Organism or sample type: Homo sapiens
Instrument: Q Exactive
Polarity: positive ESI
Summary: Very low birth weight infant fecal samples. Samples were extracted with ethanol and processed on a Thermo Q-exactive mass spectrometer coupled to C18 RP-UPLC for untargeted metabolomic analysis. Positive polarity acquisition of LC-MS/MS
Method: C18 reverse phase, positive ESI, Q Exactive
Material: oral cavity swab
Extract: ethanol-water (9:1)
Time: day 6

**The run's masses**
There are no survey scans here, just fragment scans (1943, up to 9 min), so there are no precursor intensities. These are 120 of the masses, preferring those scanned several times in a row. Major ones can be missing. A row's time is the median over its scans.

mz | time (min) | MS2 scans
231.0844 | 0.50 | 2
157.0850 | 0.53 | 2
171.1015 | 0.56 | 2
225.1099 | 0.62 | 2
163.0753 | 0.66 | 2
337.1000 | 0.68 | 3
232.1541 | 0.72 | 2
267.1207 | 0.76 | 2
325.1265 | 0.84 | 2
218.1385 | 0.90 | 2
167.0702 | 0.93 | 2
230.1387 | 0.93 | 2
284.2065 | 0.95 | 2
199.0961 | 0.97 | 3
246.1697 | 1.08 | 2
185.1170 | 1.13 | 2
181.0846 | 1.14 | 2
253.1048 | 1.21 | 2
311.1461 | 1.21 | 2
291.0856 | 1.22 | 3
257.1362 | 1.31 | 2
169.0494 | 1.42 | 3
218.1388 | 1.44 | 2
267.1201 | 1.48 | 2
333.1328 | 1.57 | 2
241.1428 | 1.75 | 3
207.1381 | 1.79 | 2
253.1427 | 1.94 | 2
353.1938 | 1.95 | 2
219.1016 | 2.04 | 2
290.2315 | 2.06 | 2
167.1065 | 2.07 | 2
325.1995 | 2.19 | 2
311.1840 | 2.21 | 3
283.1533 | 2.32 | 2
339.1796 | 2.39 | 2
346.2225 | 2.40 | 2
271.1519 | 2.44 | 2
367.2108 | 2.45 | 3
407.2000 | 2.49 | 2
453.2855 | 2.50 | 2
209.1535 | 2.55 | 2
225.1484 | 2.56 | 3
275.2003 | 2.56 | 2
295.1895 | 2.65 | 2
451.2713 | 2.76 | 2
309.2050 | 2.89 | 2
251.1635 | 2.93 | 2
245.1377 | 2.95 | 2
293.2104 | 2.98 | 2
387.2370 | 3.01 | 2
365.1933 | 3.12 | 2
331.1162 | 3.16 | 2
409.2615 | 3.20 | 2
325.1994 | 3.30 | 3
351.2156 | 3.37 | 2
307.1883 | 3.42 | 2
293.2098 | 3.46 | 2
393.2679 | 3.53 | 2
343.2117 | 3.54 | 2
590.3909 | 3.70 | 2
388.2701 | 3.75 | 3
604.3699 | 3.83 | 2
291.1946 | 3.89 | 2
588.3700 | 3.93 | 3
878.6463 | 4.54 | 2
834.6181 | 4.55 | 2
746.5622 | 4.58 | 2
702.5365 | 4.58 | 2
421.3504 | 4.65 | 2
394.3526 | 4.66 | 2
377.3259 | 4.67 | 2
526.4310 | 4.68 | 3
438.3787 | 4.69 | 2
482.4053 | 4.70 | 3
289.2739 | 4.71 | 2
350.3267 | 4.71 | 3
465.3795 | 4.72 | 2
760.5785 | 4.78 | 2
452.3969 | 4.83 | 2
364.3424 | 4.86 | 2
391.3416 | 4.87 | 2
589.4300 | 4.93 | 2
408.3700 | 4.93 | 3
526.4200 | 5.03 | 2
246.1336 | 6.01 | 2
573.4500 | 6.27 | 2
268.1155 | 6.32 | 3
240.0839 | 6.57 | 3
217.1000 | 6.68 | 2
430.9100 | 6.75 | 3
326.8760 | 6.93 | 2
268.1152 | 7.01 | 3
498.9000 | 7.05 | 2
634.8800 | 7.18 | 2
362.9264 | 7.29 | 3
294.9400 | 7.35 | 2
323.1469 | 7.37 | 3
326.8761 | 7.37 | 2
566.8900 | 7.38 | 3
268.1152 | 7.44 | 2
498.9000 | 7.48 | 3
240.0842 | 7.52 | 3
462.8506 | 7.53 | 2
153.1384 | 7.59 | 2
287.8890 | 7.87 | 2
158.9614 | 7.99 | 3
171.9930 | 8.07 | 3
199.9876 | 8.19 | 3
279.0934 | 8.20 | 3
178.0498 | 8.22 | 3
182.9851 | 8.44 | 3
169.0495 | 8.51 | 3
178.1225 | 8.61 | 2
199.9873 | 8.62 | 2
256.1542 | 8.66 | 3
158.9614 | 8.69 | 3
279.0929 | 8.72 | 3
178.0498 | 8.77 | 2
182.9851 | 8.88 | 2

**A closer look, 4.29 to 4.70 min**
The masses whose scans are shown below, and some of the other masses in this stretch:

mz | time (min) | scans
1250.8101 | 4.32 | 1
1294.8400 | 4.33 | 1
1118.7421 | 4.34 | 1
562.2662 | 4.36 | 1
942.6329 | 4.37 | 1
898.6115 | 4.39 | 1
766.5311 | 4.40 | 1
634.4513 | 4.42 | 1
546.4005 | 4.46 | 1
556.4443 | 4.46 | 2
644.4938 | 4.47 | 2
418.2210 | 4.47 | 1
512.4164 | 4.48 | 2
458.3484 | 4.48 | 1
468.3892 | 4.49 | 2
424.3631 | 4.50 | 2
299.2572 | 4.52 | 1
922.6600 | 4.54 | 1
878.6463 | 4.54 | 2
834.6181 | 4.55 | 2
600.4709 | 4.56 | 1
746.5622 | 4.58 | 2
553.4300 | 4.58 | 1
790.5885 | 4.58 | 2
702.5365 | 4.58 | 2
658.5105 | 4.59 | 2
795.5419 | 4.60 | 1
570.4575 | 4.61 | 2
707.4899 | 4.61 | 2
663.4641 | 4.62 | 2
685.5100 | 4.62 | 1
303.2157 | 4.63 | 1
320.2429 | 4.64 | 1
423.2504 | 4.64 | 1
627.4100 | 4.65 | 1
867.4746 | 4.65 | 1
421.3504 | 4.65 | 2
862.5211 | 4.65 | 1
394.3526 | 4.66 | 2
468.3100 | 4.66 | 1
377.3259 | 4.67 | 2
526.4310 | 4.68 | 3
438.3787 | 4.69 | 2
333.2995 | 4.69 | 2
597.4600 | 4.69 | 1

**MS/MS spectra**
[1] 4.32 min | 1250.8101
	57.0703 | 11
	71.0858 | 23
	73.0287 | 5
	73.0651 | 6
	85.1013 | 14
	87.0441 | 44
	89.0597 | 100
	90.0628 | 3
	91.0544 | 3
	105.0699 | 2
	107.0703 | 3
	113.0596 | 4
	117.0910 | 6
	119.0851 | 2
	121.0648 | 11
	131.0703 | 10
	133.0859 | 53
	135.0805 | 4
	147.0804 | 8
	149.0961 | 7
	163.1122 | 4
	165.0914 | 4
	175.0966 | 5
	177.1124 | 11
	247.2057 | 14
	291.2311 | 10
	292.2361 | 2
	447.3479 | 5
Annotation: Small ions: 89.0597 C4H9O2+, 87.0441 C4H7O2+, 85.1013 C6H13+, 73.0651 C4H9O+, 71.0858 C5H11+, 57.0703 C4H9+. No confident formula. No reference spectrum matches.

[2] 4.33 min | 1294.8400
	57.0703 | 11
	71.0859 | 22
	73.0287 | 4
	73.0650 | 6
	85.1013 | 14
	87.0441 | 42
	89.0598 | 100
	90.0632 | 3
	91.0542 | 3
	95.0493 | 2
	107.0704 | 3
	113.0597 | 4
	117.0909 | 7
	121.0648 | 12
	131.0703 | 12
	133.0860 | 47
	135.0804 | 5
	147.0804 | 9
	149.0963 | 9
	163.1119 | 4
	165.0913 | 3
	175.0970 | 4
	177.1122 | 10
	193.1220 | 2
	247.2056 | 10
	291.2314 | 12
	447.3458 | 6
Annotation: Small ions: 89.0598 C4H9O2+, 87.0441 C4H7O2+, 85.1013 C6H13+, 71.0859 C5H11+, 57.0703 C4H9+. No confident formula. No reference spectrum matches.

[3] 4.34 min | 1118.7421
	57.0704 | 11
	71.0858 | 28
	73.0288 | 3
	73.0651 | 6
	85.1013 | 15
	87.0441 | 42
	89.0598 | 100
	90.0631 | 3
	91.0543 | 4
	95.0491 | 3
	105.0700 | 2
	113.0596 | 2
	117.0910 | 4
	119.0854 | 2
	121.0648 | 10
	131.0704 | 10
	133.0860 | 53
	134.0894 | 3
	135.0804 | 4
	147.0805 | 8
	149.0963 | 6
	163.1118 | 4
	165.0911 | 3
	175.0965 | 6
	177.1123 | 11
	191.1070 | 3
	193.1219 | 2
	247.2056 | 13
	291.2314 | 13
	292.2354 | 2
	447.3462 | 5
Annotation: Small ions: 89.0598 C4H9O2+, 87.0441 C4H7O2+, 85.1013 C6H13+, 73.0651 C4H9O+, 71.0858 C5H11+, 57.0704 C4H9+. No confident formula. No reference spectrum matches.

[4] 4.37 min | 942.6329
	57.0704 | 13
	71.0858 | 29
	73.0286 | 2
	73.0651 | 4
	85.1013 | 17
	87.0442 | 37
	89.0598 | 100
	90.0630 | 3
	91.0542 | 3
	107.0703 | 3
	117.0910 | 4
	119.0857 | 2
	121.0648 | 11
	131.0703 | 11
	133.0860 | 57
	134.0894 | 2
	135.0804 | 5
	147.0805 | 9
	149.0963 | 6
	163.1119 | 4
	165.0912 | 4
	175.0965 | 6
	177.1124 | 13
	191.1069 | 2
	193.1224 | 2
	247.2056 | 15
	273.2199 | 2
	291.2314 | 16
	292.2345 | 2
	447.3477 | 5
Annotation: Tentatively CCCCCCCCCc1ccc(OCCOCCOCCOCCOCCOCCOCCOCCOCCOCCOCCOCCOCCOCCOCCOCCO)cc1 or a related isomer (C47H88O17, [M+NH4]+).
Assigned peaks: 447.3477: C28H47O4+; 291.2314: C19H31O2+; 247.2056: C17H27O+; 177.1124: C8H17O4+; 175.0965: C8H15O4+; 165.0912: C10H13O2+; 149.0963: C10H13O+; 147.0805: C10H11O+; 133.0860: C6H13O3+; 131.0703: C6H11O3+; 121.0648: C8H9O+; 89.0598: C4H9O2+; 87.0442: C4H7O2+; 85.1013: C6H13+; 73.0651: C4H9O+; 71.0858: C5H11+; 57.0704: C4H9+
Structure candidates for C47H88O17 [M+NH4]+, most likely first: CCCCCCCCCc1ccc(OCCOCCOCCOCCOCCOCCOCCOCCOCCOCCOCCOCCOCCOCCOCCOCCO)cc1 37%; CCCCCCC(C)(C)c1ccc(OCCOCCOCCOCCOCCOCCOCCOCCOCCOCCOCCOCCOCCOCCOCCOCCO)cc1 7%; CCCCCC(C)(CC)c1ccc(OCCOCCOCCOCCOCCOCCOCCOCCOCCOCCOCCOCCOCCOCCOCCOCCO)cc1 6%; CCCC(C)(CC(C)C)c1ccc(OCCOCCOCCOCCOCCOCCOCCOCCOCCOCCOCCOCCOCCOCCOCCOCCO)cc1 6%; not listed 44%

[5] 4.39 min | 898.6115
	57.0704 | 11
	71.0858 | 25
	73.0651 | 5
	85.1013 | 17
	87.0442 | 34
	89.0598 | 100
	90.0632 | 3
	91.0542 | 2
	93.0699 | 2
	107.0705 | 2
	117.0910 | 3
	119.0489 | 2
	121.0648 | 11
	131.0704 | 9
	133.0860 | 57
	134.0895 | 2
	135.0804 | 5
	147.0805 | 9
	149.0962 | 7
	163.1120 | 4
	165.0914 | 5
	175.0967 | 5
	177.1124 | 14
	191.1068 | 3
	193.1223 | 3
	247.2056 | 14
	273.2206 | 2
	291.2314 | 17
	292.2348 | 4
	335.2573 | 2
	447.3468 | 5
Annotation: Tentatively CCCCCCCCCc1ccc(OCCOCCOCCOCCOCCOCCOCCOCCOCCOCCOCCOCCOCCOCCOCCO)cc1 or a related isomer (C45H84O16, [M+NH4]+).
Assigned peaks: 447.3468: C28H47O4+; 291.2314: C19H31O2+; 247.2056: C17H27O+; 177.1124: C8H17O4+; 175.0967: C8H15O4+; 165.0914: C10H13O2+; 149.0962: C10H13O+; 147.0805: C10H11O+; 133.0860: C6H13O3+; 131.0704: C6H11O3+; 121.0648: C8H9O+; 89.0598: C4H9O2+; 87.0442: C4H7O2+; 85.1013: C6H13+; 73.0651: C4H9O+; 71.0858: C5H11+; 57.0704: C4H9+
Structure candidates for C45H84O16 [M+NH4]+, most likely first: CCCCCCCCCc1ccc(OCCOCCOCCOCCOCCOCCOCCOCCOCCOCCOCCOCCOCCOCCOCCO)cc1 39%; CCC(C)CCC(CC)c1ccc(OCCOCCOCCOCCOCCOCCOCCOCCOCCOCCOCCOCCOCCOCCOCCO)cc1 4%; not listed 57%

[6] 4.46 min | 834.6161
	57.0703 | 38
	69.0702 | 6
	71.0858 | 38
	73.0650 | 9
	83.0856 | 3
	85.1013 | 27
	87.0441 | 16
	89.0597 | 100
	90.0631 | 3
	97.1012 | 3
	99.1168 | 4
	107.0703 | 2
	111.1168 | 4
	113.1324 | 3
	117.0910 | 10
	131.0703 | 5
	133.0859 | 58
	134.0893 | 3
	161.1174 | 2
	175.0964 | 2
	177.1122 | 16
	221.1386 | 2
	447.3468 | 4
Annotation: Likely formula C41H84O15 ([M+NH4]+, ion C41H88NO15+). Class: Organooxygen compounds.
Assigned peaks: 177.1122: C8H17O4+; 133.0859: C6H13O3+; 131.0703: C6H11O3+; 117.0910: C6H13O2+; 89.0597: C4H9O2+; 87.0441: C4H7O2+; 85.1013: C6H13+; 73.0650: C4H9O+; 71.0858: C5H11+; 69.0702: C5H9+; 57.0703: C4H9+
Structure candidates for C41H84O15 [M+NH4]+, most likely first: CCCCCCCCCCCCCOCCOCCOCCOCCOCCOCCOCCOCCOCCOCCOCCOCCOCCOCCO 28%; CC(C)CCCCCCCCCCOCCOCCOCCOCCOCCOCCOCCOCCOCCOCCOCCOCCOCCOCCO 6%; not listed 66%

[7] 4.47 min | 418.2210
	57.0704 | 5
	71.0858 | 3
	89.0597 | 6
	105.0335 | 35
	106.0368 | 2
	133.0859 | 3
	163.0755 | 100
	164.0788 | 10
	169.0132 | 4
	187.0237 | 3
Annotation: Likely formula C23H28O6 ([M+NH4]+, ion C23H32NO6+). Class: Benzene and substituted derivatives.
Assigned peaks: 163.0755: C10H11O2+; 105.0335: C7H5O+; 57.0704: C4H9+
Structure candidates for C23H28O6 [M+NH4]+, most likely first: 2-[2-(2-benzoyloxypropoxy)propoxy]propyl benzoate, CC(COC(=O)c1ccccc1)OCC(C)OCC(C)OC(=O)c1ccccc1 49%; 3-[3-(3-benzoyloxypropoxy)propoxy]propyl benzoate, O=C(OCCCOCCCOCCCOC(=O)c1ccccc1)c1ccccc1 6%; CC(COC(=O)c1ccccc1)OCC(C)OC(C)COC(=O)c1ccccc1 (in silico) 3%; not listed 42%

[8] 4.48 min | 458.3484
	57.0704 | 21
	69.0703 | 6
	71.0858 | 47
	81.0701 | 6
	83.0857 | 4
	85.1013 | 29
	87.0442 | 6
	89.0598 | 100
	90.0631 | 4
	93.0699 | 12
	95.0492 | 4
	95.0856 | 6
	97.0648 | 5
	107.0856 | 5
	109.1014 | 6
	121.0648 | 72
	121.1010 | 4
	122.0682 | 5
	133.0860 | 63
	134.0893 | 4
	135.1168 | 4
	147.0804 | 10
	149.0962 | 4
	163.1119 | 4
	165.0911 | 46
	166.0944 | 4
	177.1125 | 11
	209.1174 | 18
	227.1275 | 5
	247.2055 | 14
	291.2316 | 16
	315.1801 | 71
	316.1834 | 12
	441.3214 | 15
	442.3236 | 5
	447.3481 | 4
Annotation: Likely formula C25H44O6 ([M+NH4]+, ion C25H48NO6+). Class: Benzene and substituted derivatives.
Assigned peaks: 441.3214: C25H45O6+ (NH3 lost); 315.1801: C16H27O6+; 247.2055: C17H27O+; 227.1275: C12H19O4+; 209.1174: C12H17O3+; 165.0911: C10H13O2+; 163.1119: C11H15O+; 149.0962: C10H13O+; 147.0804: C10H11O+; 121.0648: C8H9O+; 109.1014: C8H13+; 107.0856: C8H11+; 97.0648: C6H9O+; 95.0856: C7H11+; 95.0492: C6H7O+; 93.0699: C7H9+; 87.0442: C4H7O2+; 85.1013: C6H13+; 81.0701: C6H9+; 71.0858: C5H11+; 69.0703: C5H9+; 57.0704: C4H9+
Structure candidates for C25H44O6 [M+NH4]+, most likely first: CCCCCCC(C)(C)c1ccc(OCCOCCOCCOCCOCCO)cc1 28%; CCCCCCCCCc1ccc(OCCOCCOCCOCCOCCO)cc1 14%; not listed 58%

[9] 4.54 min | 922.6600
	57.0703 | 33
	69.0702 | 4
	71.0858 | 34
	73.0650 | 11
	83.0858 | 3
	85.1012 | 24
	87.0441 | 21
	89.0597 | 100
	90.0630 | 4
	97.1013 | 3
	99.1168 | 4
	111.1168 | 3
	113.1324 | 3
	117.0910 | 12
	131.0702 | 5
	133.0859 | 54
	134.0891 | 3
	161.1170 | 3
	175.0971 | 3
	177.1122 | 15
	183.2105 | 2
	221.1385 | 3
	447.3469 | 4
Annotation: Likely formula C45H92O17 ([M+NH4]+, ion C45H96NO17+). Class: Organooxygen compounds.
Assigned peaks: 447.3469: C28H47O4+; 177.1122: C8H17O4+; 133.0859: C6H13O3+; 131.0702: C6H11O3+; 117.0910: C6H13O2+; 99.1168: C7H15+; 89.0597: C4H9O2+; 87.0441: C4H7O2+; 85.1012: C6H13+; 73.0650: C4H9O+; 71.0858: C5H11+; 57.0703: C4H9+
Structure candidates for C45H92O17 [M+NH4]+, most likely first: CCCCCCCCCCCCCOCCOCCOCCOCCOCCOCCOCCOCCOCCOCCOCCOCCOCCOCCOCCOCCO 41%; CC(C)CCCCCCCCCCOCCOCCOCCOCCOCCOCCOCCOCCOCCOCCOCCOCCOCCOCCOCCOCCO 3%; not listed 56%

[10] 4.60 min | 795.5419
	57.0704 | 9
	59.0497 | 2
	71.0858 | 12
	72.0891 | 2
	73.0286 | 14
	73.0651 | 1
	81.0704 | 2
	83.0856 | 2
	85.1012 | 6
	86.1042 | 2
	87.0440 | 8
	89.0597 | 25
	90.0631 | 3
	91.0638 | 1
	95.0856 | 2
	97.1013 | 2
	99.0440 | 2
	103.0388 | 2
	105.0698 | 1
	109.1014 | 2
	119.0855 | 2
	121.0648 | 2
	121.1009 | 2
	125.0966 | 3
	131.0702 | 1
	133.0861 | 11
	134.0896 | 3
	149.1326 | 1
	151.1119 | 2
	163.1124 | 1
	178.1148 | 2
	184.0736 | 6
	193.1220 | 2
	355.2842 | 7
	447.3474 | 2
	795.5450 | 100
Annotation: Likely formula C39H80O14 ([M+Na]+, ion C39H80NaO14+). Class: Organooxygen compounds. This ion alone may not settle the call.
Assigned peaks: 795.5450: C39H80NaO14+ (precursor); 193.1220: C12H17O2+; 163.1124: C11H15O+; 151.1119: C10H15O+; 149.1326: C11H17+; 133.0861: C6H13O3+; 131.0702: C6H11O3+; 121.0648: C8H9O+; 119.0855: C9H11+; 109.1014: C8H13+; 105.0698: C8H9+; 103.0388: C4H7O3+; 99.0440: C5H7O2+; 97.1013: C7H13+; 95.0856: C7H11+; 89.0597: C4H9O2+; 87.0440: C4H7O2+; 85.1012: C6H13+; 83.0856: C6H11+; 81.0704: C6H9+; 73.0651: C4H9O+; 73.0286: C3H5O2+; 71.0858: C5H11+; 59.0497: C3H7O+; 57.0704: C4H9+

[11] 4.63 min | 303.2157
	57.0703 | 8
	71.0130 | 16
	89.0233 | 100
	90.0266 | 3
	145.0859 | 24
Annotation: [M+H]+ of C16H30O5; best candidate, uncertain: dibutyl 2-butoxybutanedioate, CCCCOC(=O)CC(OCCCC)C(=O)OCCCC.
Assigned peaks: 145.0859: C7H13O3+; 89.0233: C3H5O3+; 71.0130: C3H3O2+; 57.0703: C4H9+
Structure candidates for C16H30O5 [M+H]+, most likely first: dibutyl 2-butoxybutanedioate, CCCCOC(=O)CC(OCCCC)C(=O)OCCCC 60%; bis(2-methylpropyl) 2-(2-methylpropoxy)butanedioate, CC(C)COC(=O)CC(OCC(C)C)C(=O)OCC(C)C 9%; not listed 31%

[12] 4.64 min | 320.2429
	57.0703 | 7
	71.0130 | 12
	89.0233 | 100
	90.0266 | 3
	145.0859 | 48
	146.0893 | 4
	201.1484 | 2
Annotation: Comes out with scan 11, and the two masses fit one molecule, C16H30O5, as [M+H]+ there and [M+NH4]+ here. [M+NH4]+ of C16H30O5; best candidate, uncertain: dibutyl 2-butoxybutanedioate, CCCCOC(=O)CC(OCCCC)C(=O)OCCCC.
Assigned peaks: 145.0859: C7H13O3+; 89.0233: C3H5O3+; 71.0130: C3H3O2+; 57.0703: C4H9+
Structure candidates for C16H30O5 [M+NH4]+, most likely first: dibutyl 2-butoxybutanedioate, CCCCOC(=O)CC(OCCCC)C(=O)OCCCC 55%; bis(2-methylpropyl) 2-(2-methylpropoxy)butanedioate, CC(C)COC(=O)CC(OCC(C)C)C(=O)OCC(C)C 15%; bis(2-methylpropyl) 2-butoxybutanedioate, CCCCOC(CC(=O)OCC(C)C)C(=O)OCC(C)C 4%; not listed 26%

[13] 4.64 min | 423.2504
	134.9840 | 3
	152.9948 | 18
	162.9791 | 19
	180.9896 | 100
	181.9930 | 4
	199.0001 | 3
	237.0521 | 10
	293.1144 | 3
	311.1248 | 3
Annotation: [M+H]+ of C20H39O7P; best candidate, uncertain: dibutyl 2-dibutoxyphosphorylbutanedioate, CCCCOC(=O)CC(C(=O)OCCCC)P(=O)(OCCCC)OCCCC. Class: Organic phosphonic acids and derivatives.
Assigned peaks: 237.0521: C8H14O6P+; 180.9896: C4H6O6P+; 162.9791: C4H4O5P+; 152.9948: C3H6O5P+
Structure candidates for C20H39O7P [M+H]+, most likely first: dibutyl 2-dibutoxyphosphorylbutanedioate, CCCCOC(=O)CC(C(=O)OCCCC)P(=O)(OCCCC)OCCCC 63%; not listed 37%

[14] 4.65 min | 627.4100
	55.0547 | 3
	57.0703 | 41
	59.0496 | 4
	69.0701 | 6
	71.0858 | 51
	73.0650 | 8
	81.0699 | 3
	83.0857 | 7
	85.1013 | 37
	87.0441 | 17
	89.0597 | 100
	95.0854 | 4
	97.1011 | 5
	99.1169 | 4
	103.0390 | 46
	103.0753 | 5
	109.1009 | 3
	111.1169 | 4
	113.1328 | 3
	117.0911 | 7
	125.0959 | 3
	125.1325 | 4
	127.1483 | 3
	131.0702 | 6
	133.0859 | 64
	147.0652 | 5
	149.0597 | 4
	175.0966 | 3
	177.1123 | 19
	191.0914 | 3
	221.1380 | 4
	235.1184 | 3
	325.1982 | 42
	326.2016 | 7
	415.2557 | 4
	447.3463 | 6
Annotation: Comes out with scan 11, and the two masses fit one molecule, C16H30O5, as [M+H]+ there and [2M+Na]+ here. That would make the ion C32H60NaO10+.
Assigned peaks: 447.3463: C26H48NaO4+; 325.1982: C16H30NaO5+; 221.1380: C10H21O5+; 177.1123: C8H17O4+; 149.0597: C9H9O2+; 147.0652: C6H11O4+; 133.0859: C6H13O3+; 131.0702: C6H11O3+; 117.0911: C6H13O2+; 111.1169: C8H15+; 103.0753: C5H11O2+; 103.0390: C4H7O3+; 99.1169: C7H15+; 97.1011: C7H13+; 89.0597: C4H9O2+; 87.0441: C4H7O2+; 85.1013: C6H13+; 83.0857: C6H11+; 73.0650: C4H9O+; 71.0858: C5H11+; 69.0701: C5H9+; 59.0496: C3H7O+; 57.0703: C4H9+

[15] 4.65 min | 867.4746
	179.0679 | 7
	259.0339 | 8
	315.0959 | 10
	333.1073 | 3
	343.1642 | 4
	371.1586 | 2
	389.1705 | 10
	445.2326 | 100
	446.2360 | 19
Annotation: Elutes with scan 13, and together they fit one molecule, C20H39O7P, as [M+H]+ there and [2M+Na]+ here. So this ion is probably C40H78NaO14P2+.
Assigned peaks: 315.0959: C12H21NaO6P+; 259.0339: C8H13NaO6P+; 179.0679: C8H12NaO3+

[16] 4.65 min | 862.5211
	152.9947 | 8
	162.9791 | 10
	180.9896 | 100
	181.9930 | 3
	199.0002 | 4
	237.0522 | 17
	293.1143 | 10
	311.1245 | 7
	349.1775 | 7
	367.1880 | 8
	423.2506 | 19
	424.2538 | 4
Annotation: Comes out with scan 13, and together they fit one molecule, C20H39O7P, as [M+H]+ there and [2M+NH4]+ here. So this ion is probably C40H82NO14P2+.
Assigned peaks: 349.1775: C16H30O6P+; 311.1245: C12H24O7P+; 293.1143: C12H22O6P+; 237.0522: C8H14O6P+; 199.0002: C4H8O7P+; 180.9896: C4H6O6P+; 162.9791: C4H4O5P+; 152.9947: C3H6O5P+

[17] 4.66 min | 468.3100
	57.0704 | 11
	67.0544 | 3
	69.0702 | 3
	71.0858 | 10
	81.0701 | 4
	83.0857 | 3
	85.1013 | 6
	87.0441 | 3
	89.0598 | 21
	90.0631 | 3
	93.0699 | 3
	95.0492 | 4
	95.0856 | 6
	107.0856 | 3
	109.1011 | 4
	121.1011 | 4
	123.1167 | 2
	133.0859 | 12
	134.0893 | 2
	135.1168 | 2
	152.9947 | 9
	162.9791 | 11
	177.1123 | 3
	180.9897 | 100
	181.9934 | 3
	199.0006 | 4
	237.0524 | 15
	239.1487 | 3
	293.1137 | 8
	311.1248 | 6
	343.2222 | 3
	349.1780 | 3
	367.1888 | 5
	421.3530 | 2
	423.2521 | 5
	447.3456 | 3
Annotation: Tentative composition C22H47NO7P+.
Assigned peaks: 423.2521: C20H40O7P+ (C2H7N lost); 367.1888: C16H32O7P+; 311.1248: C12H24O7P+; 237.0524: C8H14O6P+; 180.9897: C4H6O6P+; 162.9791: C4H4O5P+; 152.9947: C3H6O5P+; 133.0859: C6H13O3+; 95.0856: C7H11+; 95.0492: C6H7O+; 89.0598: C4H9O2+; 85.1013: C6H13+; 81.0701: C6H9+; 71.0858: C5H11+; 57.0704: C4H9+

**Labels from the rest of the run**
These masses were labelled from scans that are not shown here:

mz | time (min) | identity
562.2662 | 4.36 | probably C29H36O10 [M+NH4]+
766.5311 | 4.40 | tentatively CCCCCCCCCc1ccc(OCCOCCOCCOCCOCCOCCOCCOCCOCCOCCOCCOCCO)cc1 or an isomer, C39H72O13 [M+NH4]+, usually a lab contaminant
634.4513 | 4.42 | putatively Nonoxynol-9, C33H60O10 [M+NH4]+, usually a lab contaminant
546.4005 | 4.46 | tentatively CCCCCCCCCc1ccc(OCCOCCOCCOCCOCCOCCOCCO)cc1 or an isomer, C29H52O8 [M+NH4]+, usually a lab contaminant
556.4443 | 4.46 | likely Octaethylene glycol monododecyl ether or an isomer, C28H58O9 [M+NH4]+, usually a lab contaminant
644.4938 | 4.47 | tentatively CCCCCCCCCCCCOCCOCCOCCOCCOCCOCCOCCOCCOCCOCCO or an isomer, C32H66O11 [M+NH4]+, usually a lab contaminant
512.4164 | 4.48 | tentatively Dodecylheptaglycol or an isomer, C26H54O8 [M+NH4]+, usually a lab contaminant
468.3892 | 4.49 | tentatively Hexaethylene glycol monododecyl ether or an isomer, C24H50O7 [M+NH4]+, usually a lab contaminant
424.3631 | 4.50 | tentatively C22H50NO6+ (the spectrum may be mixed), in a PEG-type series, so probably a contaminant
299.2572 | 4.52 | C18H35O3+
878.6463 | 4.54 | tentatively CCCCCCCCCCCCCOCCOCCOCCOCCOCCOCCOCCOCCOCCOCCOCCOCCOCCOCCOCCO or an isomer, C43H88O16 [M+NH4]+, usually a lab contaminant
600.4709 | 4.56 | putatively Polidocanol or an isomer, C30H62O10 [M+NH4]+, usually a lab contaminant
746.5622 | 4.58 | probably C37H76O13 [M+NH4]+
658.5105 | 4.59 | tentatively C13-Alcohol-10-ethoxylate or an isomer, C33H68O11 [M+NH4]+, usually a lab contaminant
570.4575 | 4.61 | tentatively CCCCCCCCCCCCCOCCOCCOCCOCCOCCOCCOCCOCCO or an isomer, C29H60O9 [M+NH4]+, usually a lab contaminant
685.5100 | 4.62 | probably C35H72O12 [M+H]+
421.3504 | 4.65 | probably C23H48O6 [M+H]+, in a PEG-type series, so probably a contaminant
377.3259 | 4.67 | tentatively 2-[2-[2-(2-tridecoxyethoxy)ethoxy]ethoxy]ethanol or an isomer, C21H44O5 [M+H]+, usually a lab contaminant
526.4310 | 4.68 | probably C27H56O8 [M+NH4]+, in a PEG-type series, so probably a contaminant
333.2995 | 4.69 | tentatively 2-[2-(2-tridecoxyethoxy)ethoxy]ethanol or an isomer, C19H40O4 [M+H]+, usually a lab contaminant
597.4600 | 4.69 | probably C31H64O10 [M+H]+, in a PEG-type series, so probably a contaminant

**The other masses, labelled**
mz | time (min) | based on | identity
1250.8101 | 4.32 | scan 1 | unlabelled
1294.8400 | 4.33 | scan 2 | unlabelled
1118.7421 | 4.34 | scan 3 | unlabelled
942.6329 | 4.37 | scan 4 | tentatively CCCCCCCCCc1ccc(OCCOCCOCCOCCOCCOCCOCCOCCOCCOCCOCCOCCOCCOCCOCCOCCO)cc1 or an isomer, C47H88O17 [M+NH4]+, usually a lab contaminant
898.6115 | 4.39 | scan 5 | tentatively CCCCCCCCCc1ccc(OCCOCCOCCOCCOCCOCCOCCOCCOCCOCCOCCOCCOCCOCCOCCO)cc1 or an isomer, C45H84O16 [M+NH4]+, usually a lab contaminant
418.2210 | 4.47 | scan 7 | probably C23H28O6 [M+NH4]+
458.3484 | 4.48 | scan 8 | probably C25H44O6 [M+NH4]+, in a PEG-type series, so probably a contaminant
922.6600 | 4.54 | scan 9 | probably C45H92O17 [M+NH4]+
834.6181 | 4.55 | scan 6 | probably C41H84O15 [M+NH4]+
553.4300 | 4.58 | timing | probably [M+H]+ of the molecule that gives 570.4575 (tentatively CCCCCCCCCCCCCOCCOCCOCCOCCOCCOCCOCCOCCO or an isomer), usually a lab contaminant
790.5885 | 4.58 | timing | probably [M+NH4]+ of the molecule that gives 795.5419 (C39H80O14)
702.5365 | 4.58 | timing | probably [M+NH4]+ of the molecule that gives 685.5100 (C35H72O12)
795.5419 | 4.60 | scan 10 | probably C39H80O14 [M+Na]+
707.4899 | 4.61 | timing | probably [M+Na]+ of the molecule that gives 685.5100 (C35H72O12)
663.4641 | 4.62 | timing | probably [M+Na]+ of the molecule that gives 658.5105 (tentatively C13-Alcohol-10-ethoxylate or an isomer), usually a lab contaminant
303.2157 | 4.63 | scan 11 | tentatively dibutyl 2-butoxybutanedioate, C16H30O5 [M+H]+, usually a lab contaminant
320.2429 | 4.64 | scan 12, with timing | probably [M+NH4]+ of the molecule that gives 303.2157 (tentatively dibutyl 2-butoxybutanedioate), usually a lab contaminant
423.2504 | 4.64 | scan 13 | tentatively dibutyl 2-dibutoxyphosphorylbutanedioate, C20H39O7P [M+H]+, usually a lab contaminant
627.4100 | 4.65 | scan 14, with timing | probably [2M+Na]+ of the molecule that gives 303.2157 (tentatively dibutyl 2-butoxybutanedioate), usually a lab contaminant
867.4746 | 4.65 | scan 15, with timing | probably [2M+Na]+ of the molecule that gives 423.2504 (tentatively dibutyl 2-dibutoxyphosphorylbutanedioate), usually a lab contaminant
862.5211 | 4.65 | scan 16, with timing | probably [2M+NH4]+ of the molecule that gives 423.2504 (tentatively dibutyl 2-dibutoxyphosphorylbutanedioate), usually a lab contaminant
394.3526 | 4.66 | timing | probably [M+NH4]+ of the molecule that gives 377.3259 (C21H44O5), usually a lab contaminant
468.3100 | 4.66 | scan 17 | tentatively C22H47NO7P+
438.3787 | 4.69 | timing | probably [M+NH4]+ of the molecule that gives 421.3504 (C23H48O6), in a PEG-type series, so probably a contaminant

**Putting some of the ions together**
- At 4.59 min, 2 masses probably come from one molecule, tentatively C13-Alcohol-10-ethoxylate or an isomer (C33H68O11), usually a lab contaminant: 658.5105 [M+NH4]+ and 663.4641 [M+Na]+.
- At 4.60 min, 2 masses probably come from one molecule, C39H80O14: 795.5419 [M+Na]+ and 790.5885 [M+NH4]+.
- At 4.61 min, 2 masses probably come from one molecule, tentatively CCCCCCCCCCCCCOCCOCCOCCOCCOCCOCCOCCOCCO or an isomer (C29H60O9), usually a lab contaminant: 570.4575 [M+NH4]+ and 553.4300 [M+H]+.
- At 4.62 min, 3 masses probably come from one molecule, C35H72O12: 685.5100 [M+H]+, 707.4899 [M+Na]+ and 702.5365 [M+NH4]+.
- At 4.63 min, 3 masses probably come from one molecule, tentatively dibutyl 2-butoxybutanedioate (C16H30O5), usually a lab contaminant: 303.2157 [M+H]+, 320.2429 [M+NH4]+ and 627.4100 [2M+Na]+.
- At 4.64 min, 3 masses probably come from one molecule, tentatively dibutyl 2-dibutoxyphosphorylbutanedioate (C20H39O7P), usually a lab contaminant: 423.2504 [M+H]+, 867.4746 [2M+Na]+ and 862.5211 [2M+NH4]+.
- At 4.65 min, 2 masses probably come from one molecule, C23H48O6, in a PEG-type series, so probably a contaminant: 421.3504 [M+H]+ and 438.3787 [M+NH4]+.
- At 4.67 min, 2 masses probably come from one molecule, tentatively 2-[2-[2-(2-tridecoxyethoxy)ethoxy]ethoxy]ethanol or an isomer (C21H44O5), usually a lab contaminant: 377.3259 [M+H]+ and 394.3526 [M+NH4]+.